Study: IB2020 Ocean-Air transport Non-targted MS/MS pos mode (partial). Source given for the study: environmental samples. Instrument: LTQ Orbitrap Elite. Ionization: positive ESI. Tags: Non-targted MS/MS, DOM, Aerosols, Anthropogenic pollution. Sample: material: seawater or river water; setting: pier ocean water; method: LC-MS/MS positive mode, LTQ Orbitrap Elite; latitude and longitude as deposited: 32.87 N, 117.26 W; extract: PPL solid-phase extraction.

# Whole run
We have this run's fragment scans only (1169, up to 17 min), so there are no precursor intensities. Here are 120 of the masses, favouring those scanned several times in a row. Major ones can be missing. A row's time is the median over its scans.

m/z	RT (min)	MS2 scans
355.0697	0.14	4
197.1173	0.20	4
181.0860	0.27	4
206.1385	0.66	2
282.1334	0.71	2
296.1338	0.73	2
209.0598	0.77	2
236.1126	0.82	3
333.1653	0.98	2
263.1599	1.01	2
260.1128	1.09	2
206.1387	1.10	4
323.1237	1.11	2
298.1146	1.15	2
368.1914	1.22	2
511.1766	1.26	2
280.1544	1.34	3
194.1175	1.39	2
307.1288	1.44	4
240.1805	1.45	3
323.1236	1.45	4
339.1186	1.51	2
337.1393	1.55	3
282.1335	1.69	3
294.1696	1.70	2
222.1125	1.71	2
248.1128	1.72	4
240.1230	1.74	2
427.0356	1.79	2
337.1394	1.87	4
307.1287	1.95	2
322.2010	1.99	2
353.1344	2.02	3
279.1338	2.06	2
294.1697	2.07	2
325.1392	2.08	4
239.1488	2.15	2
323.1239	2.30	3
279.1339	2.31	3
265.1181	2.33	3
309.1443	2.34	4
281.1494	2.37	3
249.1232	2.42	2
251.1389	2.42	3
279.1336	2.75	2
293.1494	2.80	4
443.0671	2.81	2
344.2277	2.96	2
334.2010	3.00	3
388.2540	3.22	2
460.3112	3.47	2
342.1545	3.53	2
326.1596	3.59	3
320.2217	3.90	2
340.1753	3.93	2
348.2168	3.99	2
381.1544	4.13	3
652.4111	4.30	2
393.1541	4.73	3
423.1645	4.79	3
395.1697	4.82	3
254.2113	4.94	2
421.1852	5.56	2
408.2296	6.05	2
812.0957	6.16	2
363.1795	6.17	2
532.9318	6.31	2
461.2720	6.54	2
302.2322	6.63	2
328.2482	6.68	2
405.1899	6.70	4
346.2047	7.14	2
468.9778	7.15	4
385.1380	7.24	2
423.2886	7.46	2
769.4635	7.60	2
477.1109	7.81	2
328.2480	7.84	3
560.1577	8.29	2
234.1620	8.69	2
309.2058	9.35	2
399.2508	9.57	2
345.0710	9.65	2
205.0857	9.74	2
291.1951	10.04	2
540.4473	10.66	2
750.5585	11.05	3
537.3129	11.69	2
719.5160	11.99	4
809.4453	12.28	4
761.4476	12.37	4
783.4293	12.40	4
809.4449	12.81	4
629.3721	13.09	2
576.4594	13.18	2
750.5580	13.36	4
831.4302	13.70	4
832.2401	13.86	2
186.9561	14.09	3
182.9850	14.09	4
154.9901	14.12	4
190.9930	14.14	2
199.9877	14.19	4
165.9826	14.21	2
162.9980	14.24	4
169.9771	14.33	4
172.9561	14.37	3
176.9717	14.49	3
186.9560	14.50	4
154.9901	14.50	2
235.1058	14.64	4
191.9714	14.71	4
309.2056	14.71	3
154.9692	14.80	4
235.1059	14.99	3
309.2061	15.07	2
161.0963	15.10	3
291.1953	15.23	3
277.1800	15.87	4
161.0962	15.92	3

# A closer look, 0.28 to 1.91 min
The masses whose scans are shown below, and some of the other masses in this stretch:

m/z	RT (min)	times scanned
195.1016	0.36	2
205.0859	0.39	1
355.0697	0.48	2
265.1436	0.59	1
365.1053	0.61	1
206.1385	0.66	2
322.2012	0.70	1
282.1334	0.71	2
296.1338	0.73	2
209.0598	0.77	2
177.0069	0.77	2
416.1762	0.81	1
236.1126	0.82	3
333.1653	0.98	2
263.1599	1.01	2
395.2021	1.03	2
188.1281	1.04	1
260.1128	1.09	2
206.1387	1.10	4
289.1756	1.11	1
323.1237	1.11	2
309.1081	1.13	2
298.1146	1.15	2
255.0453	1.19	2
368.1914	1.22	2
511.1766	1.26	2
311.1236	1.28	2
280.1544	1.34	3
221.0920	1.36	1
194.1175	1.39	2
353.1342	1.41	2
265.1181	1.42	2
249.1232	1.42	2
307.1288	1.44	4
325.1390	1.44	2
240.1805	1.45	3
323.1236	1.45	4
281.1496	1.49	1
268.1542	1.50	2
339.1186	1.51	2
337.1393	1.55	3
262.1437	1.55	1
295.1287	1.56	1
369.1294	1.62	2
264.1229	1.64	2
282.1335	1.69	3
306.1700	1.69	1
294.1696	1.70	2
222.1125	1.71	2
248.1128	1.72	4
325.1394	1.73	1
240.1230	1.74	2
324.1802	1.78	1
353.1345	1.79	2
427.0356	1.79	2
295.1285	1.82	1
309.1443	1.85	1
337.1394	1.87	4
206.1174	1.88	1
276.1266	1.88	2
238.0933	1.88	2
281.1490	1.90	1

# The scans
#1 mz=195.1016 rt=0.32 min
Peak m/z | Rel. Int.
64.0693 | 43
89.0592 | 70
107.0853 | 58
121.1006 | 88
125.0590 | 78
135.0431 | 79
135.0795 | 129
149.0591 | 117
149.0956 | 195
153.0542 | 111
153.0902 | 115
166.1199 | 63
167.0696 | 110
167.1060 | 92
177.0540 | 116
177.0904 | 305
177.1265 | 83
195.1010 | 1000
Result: Likely formula C11H14O3 ([M+H]+, ion C11H15O3+).
Fragment ions: 107.0853 C8H11+ (C3H4O3 lost); 121.1006 C9H13+ (C2H2O3 lost); 125.0590 C7H9O2+ (C4H6O lost); 135.0431 C8H7O2+ (C3H8O lost); 135.0795 C9H11O+ (C2H4O2 lost); 149.0591 C9H9O2+ (C2H6O lost); 149.0956 C10H13O+ (CH2O2 lost); 153.0542 C8H9O3+ (C3H6 lost); 153.0902 C9H13O2+ (C2H2O lost); 167.0696 C9H11O3+ (C2H4 lost); 167.1060 C10H15O2+ (CO lost); 177.0904 C11H13O2+ (H2O lost); 195.1010 C11H15O3+ precursor

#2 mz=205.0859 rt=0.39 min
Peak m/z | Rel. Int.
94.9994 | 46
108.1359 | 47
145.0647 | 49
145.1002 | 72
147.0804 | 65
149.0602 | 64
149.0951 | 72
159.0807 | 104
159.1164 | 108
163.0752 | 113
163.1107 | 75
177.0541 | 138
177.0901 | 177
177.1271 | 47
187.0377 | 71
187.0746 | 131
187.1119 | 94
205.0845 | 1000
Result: The ion is C12H13O3+. This scan alone may not settle the call.
Fragment ions: 145.0647 C10H9O+ (C2H4O2 lost); 147.0804 C10H11O+ (C2H2O2 lost); 149.0951 C10H13O+ (C2O2 lost); 159.0807 C11H11O+ (CH2O2 lost); 163.0752 C10H11O2+ (C2H2O lost); 177.0541 C10H9O3+ (C2H4 lost); 177.0901 C11H13O2+ (CO lost); 187.0746 C12H11O2+ (H2O lost); 205.0845 C12H13O3+ precursor

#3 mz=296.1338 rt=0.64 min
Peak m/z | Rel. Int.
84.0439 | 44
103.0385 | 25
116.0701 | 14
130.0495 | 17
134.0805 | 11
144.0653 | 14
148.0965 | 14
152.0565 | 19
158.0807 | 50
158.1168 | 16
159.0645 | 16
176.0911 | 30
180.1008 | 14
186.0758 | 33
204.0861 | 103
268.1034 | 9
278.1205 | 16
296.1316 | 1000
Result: Tentatively bis(2,3-dihydroxypropyl) (2S)-2-aminopentanedioate, NC(CCC(=O)OCC(O)CO)C(=O)OCC(O)CO (C11H21NO8, [M+H]+). Class: Carboxylic acids and derivatives.
Chance of each structure for C11H21NO8 [M+H]+: bis(2,3-dihydroxypropyl) (2S)-2-aminopentanedioate, NC(CCC(=O)OCC(O)CO)C(=O)OCC(O)CO (61%); none of these (39%)
Fragment ions: 84.0439 C4H6NO+; 103.0385 C4H7O3+ (C7H15NO5 lost); 116.0701 C5H10NO2+ (C6H12O6 lost); 130.0495 C5H8NO3+ (C6H14O5 lost); 134.0805 C5H12NO3+ (C6H10O5 lost); 144.0653 C6H10NO3+ (C5H12O5 lost); 148.0965 C6H14NO3+ (C5H8O5 lost); 158.0807 C7H12NO3+ (C4H10O5 lost); 158.1168 C8H16NO2+ (C3H6O6 lost); 159.0645 C7H11O4+ (C4H11NO4 lost); 176.0911 C7H14NO4+ (C4H8O4 lost); 180.1008 C10H14NO2+; 186.0758 C8H12NO4+; 204.0861 C8H14NO5+ (C3H8O3 lost); 296.1316 C11H22NO8+ precursor

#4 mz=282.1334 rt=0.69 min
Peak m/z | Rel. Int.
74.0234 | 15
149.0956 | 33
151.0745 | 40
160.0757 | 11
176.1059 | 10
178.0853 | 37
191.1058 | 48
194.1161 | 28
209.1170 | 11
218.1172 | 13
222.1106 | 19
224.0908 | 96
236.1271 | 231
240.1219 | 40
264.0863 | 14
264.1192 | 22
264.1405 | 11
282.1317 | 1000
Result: Likely formula C14H19NO5 ([M+H]+, ion C14H20NO5+).
Fragment ions: 74.0234 C2H4NO2+; 149.0956 C10H13O+ (C4H7NO4 lost); 151.0745 C9H11O2+ (C5H9NO3 lost); 160.0757 C10H10NO+ (C4H10O4 lost); 176.1059 C11H14NO+ (C3H6O4 lost); 178.0853 C10H12NO2+ (C4H8O3 lost); 191.1058 C12H15O2+ (C2H5NO3 lost); 194.1161 C11H16NO2+ (C3H4O3 lost); 209.1170 C12H17O3+ (C2H3NO2 lost); 218.1172 C13H16NO2+ (CH2O2 + H2O lost); 222.1106 C12H16NO3+ (C2H4O2 lost); 224.0908 C11H14NO4+ (C3H6O lost); 236.1271 C13H18NO3+ (CH2O2 lost); 240.1219 C12H18NO4+ (C2H2O lost); 282.1317 C14H20NO5+ precursor

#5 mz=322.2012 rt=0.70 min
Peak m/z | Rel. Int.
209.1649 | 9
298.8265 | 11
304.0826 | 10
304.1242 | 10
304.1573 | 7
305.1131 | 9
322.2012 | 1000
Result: Tentative composition C18H28NO4+. This scan alone may not settle the call.

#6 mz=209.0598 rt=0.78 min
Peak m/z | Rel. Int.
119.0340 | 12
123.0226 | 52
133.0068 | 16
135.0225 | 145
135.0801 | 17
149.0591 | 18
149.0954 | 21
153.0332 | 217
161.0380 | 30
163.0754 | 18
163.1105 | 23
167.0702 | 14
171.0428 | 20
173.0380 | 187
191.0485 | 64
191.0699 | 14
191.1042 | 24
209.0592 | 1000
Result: Candidate ion formulas, none certain: C14H9O2+ 0.96. Losses from the precursor: H2O to 191.0485, 2 H2O to 173.0380.

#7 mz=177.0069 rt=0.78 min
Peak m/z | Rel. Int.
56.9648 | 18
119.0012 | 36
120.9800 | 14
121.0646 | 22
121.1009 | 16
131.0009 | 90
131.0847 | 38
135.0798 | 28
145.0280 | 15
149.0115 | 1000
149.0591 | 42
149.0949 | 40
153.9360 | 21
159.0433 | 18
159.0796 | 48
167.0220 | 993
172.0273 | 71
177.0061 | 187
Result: Reads as metal adduct ion.

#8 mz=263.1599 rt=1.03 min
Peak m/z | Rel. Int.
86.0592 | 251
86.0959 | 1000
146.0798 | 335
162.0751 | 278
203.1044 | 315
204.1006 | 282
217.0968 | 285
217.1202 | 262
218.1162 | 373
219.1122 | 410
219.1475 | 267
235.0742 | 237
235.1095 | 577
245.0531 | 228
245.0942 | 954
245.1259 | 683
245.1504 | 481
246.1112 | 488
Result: The ion is C11H23N2O5+. This scan alone may not settle the call.

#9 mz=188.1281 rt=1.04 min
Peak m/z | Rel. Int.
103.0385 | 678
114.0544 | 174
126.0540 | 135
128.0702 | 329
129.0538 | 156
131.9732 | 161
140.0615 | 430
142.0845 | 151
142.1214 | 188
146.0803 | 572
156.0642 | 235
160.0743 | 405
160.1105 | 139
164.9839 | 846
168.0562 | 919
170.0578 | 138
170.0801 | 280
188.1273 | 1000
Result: Tentative composition C9H18NO3+.

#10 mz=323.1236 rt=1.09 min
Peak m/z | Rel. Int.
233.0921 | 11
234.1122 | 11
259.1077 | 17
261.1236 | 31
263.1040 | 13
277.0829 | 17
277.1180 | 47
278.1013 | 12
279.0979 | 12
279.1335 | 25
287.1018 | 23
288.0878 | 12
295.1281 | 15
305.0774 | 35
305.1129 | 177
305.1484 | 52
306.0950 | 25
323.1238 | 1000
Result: The ion is C15H19N2O6+.
Fragment ions: 233.0921 C12H13N2O3+ (C3H6O3 lost); 234.1122 C13H16NO3+ (C2H3NO3 lost); 277.1180 C14H17N2O4+ (CH2O2 lost); 278.1013 C14H16NO5+ (CH3NO lost); 279.1335 C14H19N2O4+ (CO2 lost); 287.1018 C15H15N2O4+ (2 H2O lost); 295.1281 C14H19N2O5+ (CO lost); 305.1129 C15H17N2O5+ (H2O lost); 306.0950 C15H16NO6+ (NH3 lost); 323.1238 C15H19N2O6+ precursor

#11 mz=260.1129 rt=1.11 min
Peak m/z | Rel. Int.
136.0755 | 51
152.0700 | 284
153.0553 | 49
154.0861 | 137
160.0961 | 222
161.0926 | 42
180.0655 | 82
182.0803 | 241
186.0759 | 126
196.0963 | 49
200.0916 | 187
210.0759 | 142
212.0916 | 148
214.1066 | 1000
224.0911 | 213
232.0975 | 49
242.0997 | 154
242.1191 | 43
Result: Candidate ion formulas, none certain: C11H18NO6+ 0.92. If right, neutral C11H17NO6, [M+H]+. If C11H18NO6+: fragment formulas: 224.0911 C11H14NO4+, 214.1066 C10H16NO4+, 212.0916 C10H14NO4+, 210.0759 C10H12NO4+, 200.0916 C9H14NO4+, 196.0963 C10H14NO3+, 186.0759 C8H12NO4+, 182.0803 C9H12NO3+, 180.0655 C9H10NO3+, 160.0961 C7H14NO3+, 154.0861 C8H12NO2+, 152.0700 C8H10NO2+, 136.0755 C8H10NO+. Losses from the precursor: 2 H2O to 224.0911, CH2O2 to 214.1066, C2H4O2 to 200.0916.

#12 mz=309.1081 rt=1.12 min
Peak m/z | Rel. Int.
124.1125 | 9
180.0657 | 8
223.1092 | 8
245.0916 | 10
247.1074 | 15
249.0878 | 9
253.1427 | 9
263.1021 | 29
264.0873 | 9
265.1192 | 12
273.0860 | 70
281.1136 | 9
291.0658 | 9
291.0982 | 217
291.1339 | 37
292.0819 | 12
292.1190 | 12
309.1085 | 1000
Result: The ion is C14H17N2O6+. This scan alone may not settle the call.

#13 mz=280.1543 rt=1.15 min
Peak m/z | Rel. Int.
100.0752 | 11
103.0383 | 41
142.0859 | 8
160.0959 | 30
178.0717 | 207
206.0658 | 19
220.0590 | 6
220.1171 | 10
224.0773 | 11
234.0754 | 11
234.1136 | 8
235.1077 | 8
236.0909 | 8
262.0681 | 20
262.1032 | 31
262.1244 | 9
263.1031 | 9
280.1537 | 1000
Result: Tentative composition C15H22NO4+. This scan alone may not settle the call.

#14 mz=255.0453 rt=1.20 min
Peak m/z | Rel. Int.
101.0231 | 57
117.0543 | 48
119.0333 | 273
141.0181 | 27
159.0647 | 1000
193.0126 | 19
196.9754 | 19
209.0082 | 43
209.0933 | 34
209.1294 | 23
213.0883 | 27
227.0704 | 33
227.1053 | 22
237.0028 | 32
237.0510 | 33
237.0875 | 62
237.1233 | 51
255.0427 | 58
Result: Low-mass fragments fit 159.0647 C7H11O4+, 119.0333 C4H7O4+.

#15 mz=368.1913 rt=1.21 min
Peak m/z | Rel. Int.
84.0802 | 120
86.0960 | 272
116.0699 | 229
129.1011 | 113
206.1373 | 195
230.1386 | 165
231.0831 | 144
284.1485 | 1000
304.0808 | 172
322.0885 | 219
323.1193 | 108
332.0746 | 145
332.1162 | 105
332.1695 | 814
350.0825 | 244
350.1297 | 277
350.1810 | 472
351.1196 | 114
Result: Likely formula C15H29NO9 ([M+H]+, ion C15H30NO9+).
Fragment ions: 84.0802 C5H10N+; 86.0960 C5H12N+; 116.0699 C5H10NO2+; 206.1373 C9H20NO4+ (C6H10O5 lost); 230.1386 C11H20NO4+ (C4H10O5 lost); 284.1485 C14H22NO5+; 332.1695 C15H26NO7+ (2 H2O lost)

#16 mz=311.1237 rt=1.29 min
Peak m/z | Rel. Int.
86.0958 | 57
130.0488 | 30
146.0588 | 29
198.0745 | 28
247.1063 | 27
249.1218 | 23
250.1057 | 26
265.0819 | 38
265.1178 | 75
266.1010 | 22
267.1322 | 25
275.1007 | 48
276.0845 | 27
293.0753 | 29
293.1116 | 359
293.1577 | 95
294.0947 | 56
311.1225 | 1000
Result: [M+H]+ of C14H18N2O6; a weak lead is NC(=O)CCC(NC(Cc1ccc(O)cc1)C(=O)O)C(=O)O or something close to it.
Chance of each structure for C14H18N2O6 [M+H]+: NC(=O)CCC(NC(Cc1ccc(O)cc1)C(=O)O)C(=O)O (36%); Glutamyltyrosine, NC(CCC(=O)NC(Cc1ccc(O)cc1)C(=O)O)C(=O)O (3%); none of these (61%)
Fragment ions: 86.0958 C5H12N+; 130.0488 C5H8NO3+ (C9H11NO3 lost); 146.0588 C9H8NO+ (C5H11NO5 lost); 198.0745 C9H12NO4+ (C5H7NO2 lost); 247.1063 C13H15N2O3+ (CH2O2 + H2O lost); 249.1218 C13H17N2O3+ (CH2O3 lost); 250.1057 C13H16NO4+ (CH3NO2 lost); 265.1178 C13H17N2O4+ (CH2O2 lost); 266.1010 C13H16NO5+ (CH3NO lost); 267.1322 C13H19N2O4+ (CO2 lost); 275.1007 C14H15N2O4+ (2 H2O lost); 293.1116 C14H17N2O5+ (H2O lost); 311.1225 C14H19N2O6+ precursor

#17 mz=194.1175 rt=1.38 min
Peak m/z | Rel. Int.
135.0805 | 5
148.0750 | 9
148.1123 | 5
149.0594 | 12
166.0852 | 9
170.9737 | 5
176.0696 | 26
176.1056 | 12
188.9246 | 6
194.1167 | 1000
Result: The ion is C11H16NO2+.
Fragment ions: 135.0805 C9H11O+ (C2H5NO lost); 148.0750 C9H10NO+ (C2H6O lost); 148.1123 C10H14N+ (CH2O2 lost); 149.0594 C9H9O2+ (C2H7N lost); 166.0852 C9H12NO2+ (C2H4 lost); 176.1056 C11H14NO+ (H2O lost); 194.1167 C11H16NO2+ precursor

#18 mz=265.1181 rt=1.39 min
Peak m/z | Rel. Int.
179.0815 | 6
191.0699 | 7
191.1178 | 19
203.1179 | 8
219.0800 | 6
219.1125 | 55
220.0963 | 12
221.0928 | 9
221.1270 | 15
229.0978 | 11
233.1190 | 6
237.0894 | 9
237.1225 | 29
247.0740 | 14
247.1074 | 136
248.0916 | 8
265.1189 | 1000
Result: Candidate ion formulas, none certain: C13H17N2O4+ 0.97. If right, neutral C13H16N2O4, [M+H]+. If C13H17N2O4+: assigned product ions: 248.0916 C13H14NO4+, 247.1074 C13H15N2O3+, 237.1225 C12H17N2O3+, 221.1270 C12H17N2O2+, 220.0963 C12H14NO3+, 219.1125 C12H15N2O2+, 203.1179 C12H15N2O+, 191.1178 C11H15N2O+, 191.0699 C11H11O3+, 179.0815 C9H11N2O2+. Losses from the precursor: H2O to 247.1074, CO to 237.1225, CH2O2 to 219.1125, C2H2O3 to 191.1178.

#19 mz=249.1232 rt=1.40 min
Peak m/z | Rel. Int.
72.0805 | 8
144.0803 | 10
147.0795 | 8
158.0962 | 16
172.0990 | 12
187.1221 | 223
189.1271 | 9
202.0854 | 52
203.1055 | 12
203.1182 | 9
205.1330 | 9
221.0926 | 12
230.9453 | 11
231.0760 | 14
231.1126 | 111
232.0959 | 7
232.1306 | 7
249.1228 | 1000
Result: Likely formula C13H16N2O3 ([M+H]+, ion C13H17N2O3+).
Fragment ions: 144.0803 C10H10N+ (C3H7NO3 lost); 158.0962 C11H12N+ (C2H5NO3 lost); 187.1221 C12H15N2+ (CH2O3 lost); 202.0854 C12H12NO2+ (CH5NO lost); 231.1126 C13H15N2O2+ (H2O lost); 249.1228 C13H17N2O3+ precursor

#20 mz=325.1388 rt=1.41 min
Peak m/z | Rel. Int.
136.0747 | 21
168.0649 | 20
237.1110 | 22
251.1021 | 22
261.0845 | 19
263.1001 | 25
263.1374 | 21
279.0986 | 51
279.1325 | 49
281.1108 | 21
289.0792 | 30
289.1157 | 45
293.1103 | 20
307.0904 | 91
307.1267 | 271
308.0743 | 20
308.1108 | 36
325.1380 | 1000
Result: Likely formula C15H20N2O6 ([M+H]+, ion C15H21N2O6+).
Fragment ions: 136.0747 C8H10NO+ (C7H11NO5 lost); 168.0649 C8H10NO3+ (C7H11NO3 lost); 237.1110 C13H17O4+ (C2H4N2O2 lost); 251.1021 C12H15N2O4+ (C3H6O2 lost); 263.1374 C14H19N2O3+ (CH2O3 lost); 279.1325 C14H19N2O4+ (CH2O2 lost); 307.1267 C15H19N2O5+ (H2O lost); 308.1108 C15H18NO6+ (NH3 lost); 325.1380 C15H21N2O6+ precursor

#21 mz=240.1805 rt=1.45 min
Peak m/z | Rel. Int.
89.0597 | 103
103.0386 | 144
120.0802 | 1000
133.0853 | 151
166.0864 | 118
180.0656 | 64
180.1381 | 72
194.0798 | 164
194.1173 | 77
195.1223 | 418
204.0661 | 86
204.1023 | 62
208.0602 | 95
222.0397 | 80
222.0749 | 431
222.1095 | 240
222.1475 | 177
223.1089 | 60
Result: The ion is C10H26NO5+. This scan alone may not settle the call.
Fragment ions: 89.0597 C4H9O2+; 103.0386 C4H7O3+; 195.1223 C8H19O5+ (C2H7N lost)

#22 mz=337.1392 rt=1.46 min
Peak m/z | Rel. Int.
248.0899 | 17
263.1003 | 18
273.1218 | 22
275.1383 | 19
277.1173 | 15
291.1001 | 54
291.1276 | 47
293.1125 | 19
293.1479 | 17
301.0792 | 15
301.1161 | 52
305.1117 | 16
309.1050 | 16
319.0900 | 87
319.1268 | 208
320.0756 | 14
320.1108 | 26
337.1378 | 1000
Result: Tentative composition C16H21N2O6+.
Fragment ions: 248.0899 C13H14NO4+ (C3H7NO2 lost); 273.1218 C15H17N2O3+ (CH2O2 + H2O lost); 275.1383 C15H19N2O3+ (CH2O3 lost); 277.1173 C14H17N2O4+ (C2H4O2 lost); 293.1125 C14H17N2O5+ (C2H4O lost); 293.1479 C15H21N2O4+ (CO2 lost); 301.1161 C16H17N2O4+ (2 H2O lost); 305.1117 C15H17N2O5+ (CH4O lost); 319.1268 C16H19N2O5+ (H2O lost); 320.1108 C16H18NO6+ (NH3 lost); 337.1378 C16H21N2O6+ precursor

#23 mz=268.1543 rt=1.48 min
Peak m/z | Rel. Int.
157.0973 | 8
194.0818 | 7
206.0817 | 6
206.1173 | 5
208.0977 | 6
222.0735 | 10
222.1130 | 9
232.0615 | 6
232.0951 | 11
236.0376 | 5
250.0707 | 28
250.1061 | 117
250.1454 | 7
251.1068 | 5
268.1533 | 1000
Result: The ion is C14H22NO4+. This ion alone may not settle the call.

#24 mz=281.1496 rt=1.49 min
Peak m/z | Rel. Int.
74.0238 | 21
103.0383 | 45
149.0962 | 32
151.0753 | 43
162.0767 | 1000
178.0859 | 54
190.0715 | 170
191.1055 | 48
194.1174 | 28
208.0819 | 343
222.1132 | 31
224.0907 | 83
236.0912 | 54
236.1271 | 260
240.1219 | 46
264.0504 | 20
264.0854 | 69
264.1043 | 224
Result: The ion is C14H21N2O4+. This scan alone may not settle the call.

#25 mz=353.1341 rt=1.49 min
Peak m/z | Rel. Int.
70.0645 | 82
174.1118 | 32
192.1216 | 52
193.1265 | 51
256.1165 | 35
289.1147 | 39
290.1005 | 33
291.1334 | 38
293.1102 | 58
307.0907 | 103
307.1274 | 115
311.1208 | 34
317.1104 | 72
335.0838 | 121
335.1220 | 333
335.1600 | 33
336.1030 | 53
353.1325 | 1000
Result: Tentative composition C16H21N2O7+.
Fragment ions: 70.0645 C4H8N+; 174.1118 C8H16NO3+ (C8H5NO4 lost); 256.1165 C12H18NO5+ (C4H3NO2 lost); 289.1147 C12H19NO7+•; 290.1005 C15H16NO5+ (CH5NO2 lost); 291.1334 C15H19N2O4+ (CH2O3 lost); 307.0907 C14H15N2O6+ (C2H6O lost); 307.1274 C15H19N2O5+ (CH2O2 lost); 335.1220 C16H19N2O6+ (H2O lost); 353.1325 C16H21N2O7+ precursor

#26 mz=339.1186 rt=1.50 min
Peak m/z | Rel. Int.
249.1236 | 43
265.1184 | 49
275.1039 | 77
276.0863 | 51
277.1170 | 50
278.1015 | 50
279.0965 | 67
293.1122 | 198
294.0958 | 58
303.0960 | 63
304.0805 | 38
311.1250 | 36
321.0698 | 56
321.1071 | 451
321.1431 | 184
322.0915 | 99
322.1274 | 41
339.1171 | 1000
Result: Likely formula C15H18N2O7 ([M+H]+, ion C15H19N2O7+).
Fragment ions: 276.0863 C14H14NO5+ (CH5NO2 lost); 277.1170 C14H17N2O4+ (CH2O3 lost); 278.1015 C14H16NO5+ (CH3NO2 lost); 279.0965 C13H15N2O5+ (C2H4O2 lost); 293.1122 C14H17N2O5+ (CH2O2 lost); 294.0958 C14H16NO6+ (CH3NO lost); 303.0960 C15H15N2O5+ (2 H2O lost); 304.0805 C15H14NO6+ (H2O + NH3 lost); 321.1071 C15H17N2O6+ (H2O lost); 322.0915 C15H16NO7+ (NH3 lost); 339.1171 C15H19N2O7+ precursor

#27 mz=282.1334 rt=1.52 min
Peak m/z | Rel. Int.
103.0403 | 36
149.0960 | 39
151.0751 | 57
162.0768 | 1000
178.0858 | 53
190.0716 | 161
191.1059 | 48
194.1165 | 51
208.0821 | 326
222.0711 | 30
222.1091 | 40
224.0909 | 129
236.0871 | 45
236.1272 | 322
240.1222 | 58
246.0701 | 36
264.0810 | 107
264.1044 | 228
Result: Likely formula C14H19NO5 ([M+H]+, ion C14H20NO5+).

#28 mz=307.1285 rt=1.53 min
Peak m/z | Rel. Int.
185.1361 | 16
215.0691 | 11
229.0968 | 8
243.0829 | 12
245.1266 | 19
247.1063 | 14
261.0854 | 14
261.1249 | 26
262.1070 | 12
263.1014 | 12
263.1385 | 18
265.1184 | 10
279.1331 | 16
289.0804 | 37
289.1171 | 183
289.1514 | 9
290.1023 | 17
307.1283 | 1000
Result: Elutes with scan 20, and the two masses fit one molecule, C15H20N2O6, as [M+H]+ there and [M+H-H2O]+ here. The ion is then C15H19N2O5+.
Fragment ions: 215.0691 C13H11O3+ (C2H8N2O2 lost); 229.0968 C13H13N2O2+ (C2H6O3 lost); 245.1266 C14H17N2O2+ (CH2O3 lost); 247.1063 C13H15N2O3+ (C2H4O2 lost); 261.0854 C13H13N2O4+ (C2H6O lost); 262.1070 C14H16NO4+ (CH3NO lost); 263.1014 C13H15N2O4+ (C2H4O lost); 263.1385 C14H19N2O3+ (CO2 lost); 279.1331 C14H19N2O4+ (CO lost); 289.1171 C15H17N2O4+ (H2O lost); 307.1283 C15H19N2O5+ precursor

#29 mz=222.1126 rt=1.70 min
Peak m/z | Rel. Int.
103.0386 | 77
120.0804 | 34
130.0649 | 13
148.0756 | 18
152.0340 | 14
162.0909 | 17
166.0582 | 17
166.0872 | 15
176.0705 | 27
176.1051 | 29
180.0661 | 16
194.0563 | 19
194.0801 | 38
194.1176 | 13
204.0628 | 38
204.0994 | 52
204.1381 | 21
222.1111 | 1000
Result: The ion is C12H16NO3+.
Chance of each structure for C12H15NO3 [M+H]+: 3-phenyl-2-(propanoylamino)propanoic acid, CCC(=O)NC(Cc1ccccc1)C(=O)O (18%); none of these (82%)
Fragment ions: 103.0386 C4H7O3+ (C8H9N lost); 120.0804 C8H10N+ (C4H6O3 lost); 130.0649 C9H8N+ (C3H8O3 lost); 148.0756 C9H10NO+ (C3H6O2 lost); 152.0340 C7H6NO3+ (C5H10 lost); 162.0909 C10H12NO+ (C2H4O2 lost); 176.0705 C10H10NO2+ (C2H6O lost); 194.0801 C10H12NO3+ (C2H4 lost); 194.1176 C11H16NO2+ (CO lost); 222.1111 C12H16NO3+ precursor

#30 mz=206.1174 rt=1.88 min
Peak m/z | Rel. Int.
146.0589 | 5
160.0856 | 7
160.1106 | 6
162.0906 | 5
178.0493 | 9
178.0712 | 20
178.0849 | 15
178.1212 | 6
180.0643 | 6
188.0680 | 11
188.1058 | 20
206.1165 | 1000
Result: The ion is C12H16NO2+.
Fragment ions: 146.0589 C9H8NO+ (C3H8O lost); 160.1106 C11H14N+ (CH2O2 lost); 162.0906 C10H12NO+ (C2H4O lost); 178.0849 C10H12NO2+ (C2H4 lost); 178.1212 C11H16NO+ (CO lost); 188.1058 C12H14NO+ (H2O lost); 206.1165 C12H16NO2+ precursor

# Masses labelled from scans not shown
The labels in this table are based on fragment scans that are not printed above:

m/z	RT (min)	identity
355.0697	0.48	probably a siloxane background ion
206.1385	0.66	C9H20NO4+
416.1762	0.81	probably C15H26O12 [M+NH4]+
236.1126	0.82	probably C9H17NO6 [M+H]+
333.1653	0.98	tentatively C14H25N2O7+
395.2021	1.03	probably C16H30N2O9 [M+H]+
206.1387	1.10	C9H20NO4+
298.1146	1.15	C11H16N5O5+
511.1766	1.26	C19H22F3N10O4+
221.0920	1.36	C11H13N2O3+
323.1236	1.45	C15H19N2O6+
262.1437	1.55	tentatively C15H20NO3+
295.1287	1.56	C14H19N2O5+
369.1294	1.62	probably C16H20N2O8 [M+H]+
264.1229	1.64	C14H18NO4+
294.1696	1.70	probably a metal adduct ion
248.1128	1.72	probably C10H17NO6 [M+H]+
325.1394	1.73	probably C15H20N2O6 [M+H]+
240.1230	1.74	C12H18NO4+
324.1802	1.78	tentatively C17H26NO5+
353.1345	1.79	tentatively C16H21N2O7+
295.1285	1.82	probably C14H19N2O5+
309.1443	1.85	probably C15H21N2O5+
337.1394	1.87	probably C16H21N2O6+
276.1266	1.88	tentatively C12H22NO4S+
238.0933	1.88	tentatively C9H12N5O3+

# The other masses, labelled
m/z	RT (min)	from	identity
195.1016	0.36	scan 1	probably C11H14O3 [M+H]+
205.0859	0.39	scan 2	probably C12H13O3+
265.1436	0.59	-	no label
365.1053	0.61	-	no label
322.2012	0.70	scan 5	tentatively C18H28NO4+
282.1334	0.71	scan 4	probably C14H19NO5 [M+H]+
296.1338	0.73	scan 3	tentatively bis(2,3-dihydroxypropyl) (2S)-2-aminopentanedioate, C11H21NO8 [M+H]+
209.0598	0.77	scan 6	no label
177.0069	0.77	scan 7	probably a metal adduct ion
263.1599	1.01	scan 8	probably C11H23N2O5+
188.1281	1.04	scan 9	tentatively C9H18NO3+
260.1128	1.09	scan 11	no label
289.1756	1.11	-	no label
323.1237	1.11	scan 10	C15H19N2O6+
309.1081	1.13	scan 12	probably C14H17N2O6+
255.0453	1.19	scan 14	no label
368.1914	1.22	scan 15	probably C15H29NO9 [M+H]+
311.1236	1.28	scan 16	tentatively NC(=O)CCC(NC(Cc1ccc(O)cc1)C(=O)O)C(=O)O or an isomer, C14H18N2O6 [M+H]+
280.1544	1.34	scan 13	tentatively C15H22NO4+
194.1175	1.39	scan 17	C11H16NO2+
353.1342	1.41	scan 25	tentatively C16H21N2O7+
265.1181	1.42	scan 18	no label
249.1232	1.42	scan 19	probably C13H16N2O3 [M+H]+
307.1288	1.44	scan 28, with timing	probably [M+H-H2O]+ of the molecule that gives 325.1390 (C15H20N2O6)
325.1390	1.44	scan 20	probably C15H20N2O6 [M+H]+
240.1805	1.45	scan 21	probably C10H26NO5+
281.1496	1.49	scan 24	probably C14H21N2O4+
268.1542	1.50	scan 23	probably C14H22NO4+
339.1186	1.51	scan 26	probably C15H18N2O7 [M+H]+
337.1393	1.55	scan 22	tentatively C16H21N2O6+
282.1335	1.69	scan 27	probably C14H19NO5 [M+H]+
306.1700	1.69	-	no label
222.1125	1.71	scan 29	C12H16NO3+
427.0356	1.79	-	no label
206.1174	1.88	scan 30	C12H16NO2+
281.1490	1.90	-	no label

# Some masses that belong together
- At 1.44 min, 2 masses probably come from one molecule, C15H20N2O6: 325.1390 [M+H]+ and 307.1288 [M+H-H2O]+.